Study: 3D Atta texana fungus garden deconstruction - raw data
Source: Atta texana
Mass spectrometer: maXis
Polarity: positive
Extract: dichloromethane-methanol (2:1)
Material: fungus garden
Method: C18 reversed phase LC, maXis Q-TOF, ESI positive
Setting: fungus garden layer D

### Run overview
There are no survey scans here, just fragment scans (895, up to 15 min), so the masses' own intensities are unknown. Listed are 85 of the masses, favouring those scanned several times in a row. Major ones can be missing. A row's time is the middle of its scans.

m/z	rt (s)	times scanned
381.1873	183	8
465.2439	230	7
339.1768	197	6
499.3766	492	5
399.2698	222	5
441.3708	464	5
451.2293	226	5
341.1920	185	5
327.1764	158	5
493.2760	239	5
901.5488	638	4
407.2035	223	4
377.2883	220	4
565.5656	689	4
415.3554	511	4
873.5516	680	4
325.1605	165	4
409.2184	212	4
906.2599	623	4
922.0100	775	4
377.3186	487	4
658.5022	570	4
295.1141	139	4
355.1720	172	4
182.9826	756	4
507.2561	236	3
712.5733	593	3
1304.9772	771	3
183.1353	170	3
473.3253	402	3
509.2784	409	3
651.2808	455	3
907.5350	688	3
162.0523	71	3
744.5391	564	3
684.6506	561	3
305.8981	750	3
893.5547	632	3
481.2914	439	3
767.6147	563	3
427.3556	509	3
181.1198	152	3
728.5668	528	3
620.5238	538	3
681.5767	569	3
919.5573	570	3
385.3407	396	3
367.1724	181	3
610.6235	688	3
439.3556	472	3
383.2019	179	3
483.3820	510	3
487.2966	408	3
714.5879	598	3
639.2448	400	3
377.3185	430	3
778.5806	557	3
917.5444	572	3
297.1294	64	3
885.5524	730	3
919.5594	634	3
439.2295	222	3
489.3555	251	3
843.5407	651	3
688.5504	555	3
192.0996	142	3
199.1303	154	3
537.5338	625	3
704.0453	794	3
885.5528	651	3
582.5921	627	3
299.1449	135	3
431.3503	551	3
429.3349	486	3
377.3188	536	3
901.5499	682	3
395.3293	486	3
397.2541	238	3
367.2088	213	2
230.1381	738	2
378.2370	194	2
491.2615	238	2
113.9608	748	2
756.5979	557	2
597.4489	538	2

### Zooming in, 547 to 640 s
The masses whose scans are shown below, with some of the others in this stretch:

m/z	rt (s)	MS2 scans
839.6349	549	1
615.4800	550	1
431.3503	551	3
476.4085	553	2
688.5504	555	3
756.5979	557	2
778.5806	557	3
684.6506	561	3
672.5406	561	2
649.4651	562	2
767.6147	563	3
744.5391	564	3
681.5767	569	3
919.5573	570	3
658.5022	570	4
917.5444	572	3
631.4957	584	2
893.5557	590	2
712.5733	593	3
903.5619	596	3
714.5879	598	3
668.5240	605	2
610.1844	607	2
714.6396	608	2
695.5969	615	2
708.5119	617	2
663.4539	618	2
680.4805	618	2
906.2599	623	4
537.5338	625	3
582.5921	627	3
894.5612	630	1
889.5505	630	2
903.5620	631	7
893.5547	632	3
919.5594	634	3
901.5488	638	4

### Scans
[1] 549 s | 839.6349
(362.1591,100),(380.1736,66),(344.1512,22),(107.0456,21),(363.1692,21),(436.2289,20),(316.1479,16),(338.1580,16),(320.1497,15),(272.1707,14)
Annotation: No annotation.

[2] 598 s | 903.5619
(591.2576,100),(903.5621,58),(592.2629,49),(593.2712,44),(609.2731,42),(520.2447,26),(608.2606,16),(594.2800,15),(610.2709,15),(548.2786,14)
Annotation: C55H75N4O7+; most likely C55H74N4O7 as [M+H]+. No structure assigned. Confidence 0.87. Class: Tetrapyrroles and derivatives.
Peaks:
  m/z 520.2447 C29H34N3O6+
  m/z 548.2786 C36H38NO4+
  m/z 591.2576 C35H35N4O5+
  m/z 594.2800 C35H38N4O5+•
  m/z 608.2606 C37H38NO7+
  m/z 609.2731 C35H37N4O6+
  m/z 903.5621 C55H75N4O7+ (precursor)

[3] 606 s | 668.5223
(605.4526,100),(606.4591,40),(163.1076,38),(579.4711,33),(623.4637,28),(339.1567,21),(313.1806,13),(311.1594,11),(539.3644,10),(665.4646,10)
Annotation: Mass differences fit C2H7N to 623.4637. Fragments with one fitting formula: 163.1076 C6H15N2O3+.

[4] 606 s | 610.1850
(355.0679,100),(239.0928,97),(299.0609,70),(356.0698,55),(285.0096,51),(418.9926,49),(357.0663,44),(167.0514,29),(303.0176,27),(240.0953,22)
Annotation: Reads as siloxane background ion. Confidence 0.95.

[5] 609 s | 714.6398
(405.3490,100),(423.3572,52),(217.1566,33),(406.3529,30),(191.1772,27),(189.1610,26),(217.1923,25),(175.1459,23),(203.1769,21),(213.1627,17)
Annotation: Ion formula C46H84NO4+; adduct and structure open. A better scan would help confirm this. Much of the strong signal is not assigned to this ion.

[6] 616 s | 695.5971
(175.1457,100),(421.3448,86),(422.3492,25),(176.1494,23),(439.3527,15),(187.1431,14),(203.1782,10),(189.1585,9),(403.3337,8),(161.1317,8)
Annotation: Ion formula probably C46H79O4+. A better scan would help confirm this. Much of the strong signal is not assigned to this ion.

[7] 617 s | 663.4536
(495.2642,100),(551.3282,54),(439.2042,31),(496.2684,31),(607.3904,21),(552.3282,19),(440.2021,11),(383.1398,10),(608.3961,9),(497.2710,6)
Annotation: C42H63O4P, seen as [M+H]+. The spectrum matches Tris(2,4-di-tert-butylphenyl)phosphate, CC(C)(C)c1ccc(OP(=O)(Oc2ccc(C(C)(C)C)cc2C(C)(C)C)Oc2ccc(C(C)(C)C)cc2C(C)(C)C)c(C(C)(C)C)c1 (MSI level 2). Compound class: Organic phosphoric acids and derivatives.
Peaks:
  m/z 383.1398 C22H24O4P+
  m/z 439.2042 C26H32O4P+
  m/z 495.2642 C30H40O4P+
  m/z 551.3282 C34H48O4P+
  m/z 607.3904 C38H56O4P+ (loss of C4H8)

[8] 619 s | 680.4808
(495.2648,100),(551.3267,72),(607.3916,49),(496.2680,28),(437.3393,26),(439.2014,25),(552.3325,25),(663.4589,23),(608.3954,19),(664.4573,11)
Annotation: Comes out with scan 7, and together they fit one molecule, C42H63O4P, as [M+H]+ there and [M+NH4]+ here. [M+NH4]+ of C42H63O4P, probably Tris(2,4-di-tert-butylphenyl)phosphate, CC(C)(C)c1ccc(OP(=O)(Oc2ccc(C(C)(C)C)cc2C(C)(C)C)Oc2ccc(C(C)(C)C)cc2C(C)(C)C)c(C(C)(C)C)c1. Confidence 0.78. Class: Organic phosphoric acids and derivatives.
Possible structures for C42H63O4P [M+NH4]+ (probability):
  78% Tris(2,4-di-tert-butylphenyl)phosphate, CC(C)(C)c1ccc(OP(=O)(Oc2ccc(C(C)(C)C)cc2C(C)(C)C)Oc2ccc(C(C)(C)C)cc2C(C)(C)C)c(C(C)(C)C)c1
  22% none of these
Peaks:
  m/z 439.2014 C26H32O4P+
  m/z 495.2648 C30H40O4P+
  m/z 551.3267 C34H48O4P+
  m/z 607.3916 C38H56O4P+ (loss of C4H11N)

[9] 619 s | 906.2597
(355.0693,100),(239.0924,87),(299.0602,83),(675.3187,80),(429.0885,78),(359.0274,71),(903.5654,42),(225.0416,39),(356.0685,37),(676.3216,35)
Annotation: Reads as siloxane background ion. Confidence 0.95.

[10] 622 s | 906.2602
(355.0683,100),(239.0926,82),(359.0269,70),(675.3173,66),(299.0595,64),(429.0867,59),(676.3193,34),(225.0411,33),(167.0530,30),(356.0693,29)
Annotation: Reads as siloxane background ion. Confidence 0.95.

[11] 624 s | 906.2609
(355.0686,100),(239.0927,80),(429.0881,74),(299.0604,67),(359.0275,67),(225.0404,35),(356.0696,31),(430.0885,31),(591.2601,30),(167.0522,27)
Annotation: Reads as siloxane background ion. Confidence 0.95.

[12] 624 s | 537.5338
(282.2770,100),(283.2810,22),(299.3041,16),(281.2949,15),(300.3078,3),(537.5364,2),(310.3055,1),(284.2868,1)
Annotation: Ion formula C34H69N2O2+; adduct and structure open. A better scan would help confirm this.

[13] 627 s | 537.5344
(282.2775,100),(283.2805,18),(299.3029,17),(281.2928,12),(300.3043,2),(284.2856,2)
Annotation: Tentatively N-[2-(hexadecanoylamino)ethyl]hexadecanamide, CCCCCCCCCCCCCCCC(=O)NCCNC(=O)CCCCCCCCCCCCCCC or a related isomer (C34H68N2O2, [M+H]+). Confidence 0.68. Class: Fatty Acyls. A better scan would help confirm this.
Peaks:
  m/z 282.2775 C18H36NO+

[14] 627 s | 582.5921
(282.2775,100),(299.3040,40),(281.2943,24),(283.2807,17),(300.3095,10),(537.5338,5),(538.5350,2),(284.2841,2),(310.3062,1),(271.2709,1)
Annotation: Likely N-[2-(hexadecanoylamino)ethyl]octadecanamide, CCCCCCCCCCCCCCCCCC(=O)NCCNC(=O)CCCCCCCCCCCCCCC or a close isomer (C36H72N2O2, [M+NH4]+). Confidence 0.71.
Peaks:
  m/z 281.2943 C18H37N2+
  m/z 282.2775 C18H36NO+
  m/z 299.3040 C18H39N2O+
  m/z 537.5338 C34H69N2O2+ (loss of C2H7N)

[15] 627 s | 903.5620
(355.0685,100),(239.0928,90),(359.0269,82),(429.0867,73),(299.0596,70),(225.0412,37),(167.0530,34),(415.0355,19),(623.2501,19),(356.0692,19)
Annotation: Reads as siloxane background ion. Confidence 0.95.

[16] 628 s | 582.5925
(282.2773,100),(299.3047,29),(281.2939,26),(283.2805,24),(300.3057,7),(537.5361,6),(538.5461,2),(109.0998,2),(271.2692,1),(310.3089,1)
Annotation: Ion formula probably C36H76N3O2+.

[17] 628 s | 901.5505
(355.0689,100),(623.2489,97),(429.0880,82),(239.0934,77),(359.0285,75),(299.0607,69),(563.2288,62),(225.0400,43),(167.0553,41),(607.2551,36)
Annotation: Reads as siloxane background ion. Confidence 0.95.

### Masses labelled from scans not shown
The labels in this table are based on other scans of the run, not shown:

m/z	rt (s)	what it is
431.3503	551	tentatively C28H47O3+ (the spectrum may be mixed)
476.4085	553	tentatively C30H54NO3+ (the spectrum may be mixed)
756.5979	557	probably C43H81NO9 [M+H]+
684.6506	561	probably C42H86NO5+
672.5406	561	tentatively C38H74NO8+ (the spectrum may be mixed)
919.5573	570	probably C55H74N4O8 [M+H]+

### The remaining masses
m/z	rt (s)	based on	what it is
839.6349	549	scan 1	unassigned
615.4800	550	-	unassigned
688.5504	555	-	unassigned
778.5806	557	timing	probably [M+Na]+ of the molecule that gives 756.5979 (C43H81NO9)
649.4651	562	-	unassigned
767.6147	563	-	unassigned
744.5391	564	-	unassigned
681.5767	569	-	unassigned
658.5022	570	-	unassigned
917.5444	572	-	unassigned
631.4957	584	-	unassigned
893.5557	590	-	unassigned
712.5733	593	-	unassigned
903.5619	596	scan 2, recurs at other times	probably C55H74N4O7 [M+H]+ (perhaps background, or a peak's tail)
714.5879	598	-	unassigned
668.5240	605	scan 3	unassigned
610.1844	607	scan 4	probably a siloxane background ion
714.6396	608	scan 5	probably C46H84NO4+ (the spectrum may be mixed)
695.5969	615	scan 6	tentatively C46H79O4+ (the spectrum may be mixed)
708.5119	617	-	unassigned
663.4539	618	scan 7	putatively Tris(2,4-di-tert-butylphenyl)phosphate, C42H63O4P [M+H]+, usually a lab contaminant
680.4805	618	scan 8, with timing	probably [M+NH4]+ of the molecule that gives 663.4539 (putatively Tris(2,4-di-tert-butylphenyl)phosphate), usually a lab contaminant
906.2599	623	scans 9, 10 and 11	probably a siloxane background ion
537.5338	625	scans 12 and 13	tentatively N-[2-(hexadecanoylamino)ethyl]hexadecanamide or an isomer, C34H68N2O2 [M+H]+, usually a lab contaminant
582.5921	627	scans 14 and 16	likely N-[2-(hexadecanoylamino)ethyl]octadecanamide or an isomer, C36H72N2O2 [M+NH4]+, usually a lab contaminant
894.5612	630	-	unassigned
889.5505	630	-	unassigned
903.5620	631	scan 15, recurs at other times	probably a siloxane background ion (perhaps background, or a peak's tail)
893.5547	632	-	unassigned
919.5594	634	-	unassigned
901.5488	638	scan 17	probably a siloxane background ion

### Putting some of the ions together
- At 557 s, 2 masses probably come from one molecule, C43H81NO9: 756.5979 [M+H]+ and 778.5806 [M+Na]+.
- At 618 s, 2 masses probably come from one molecule, putatively Tris(2,4-di-tert-butylphenyl)phosphate (C42H63O4P), usually a lab contaminant: 663.4539 [M+H]+ and 680.4805 [M+NH4]+.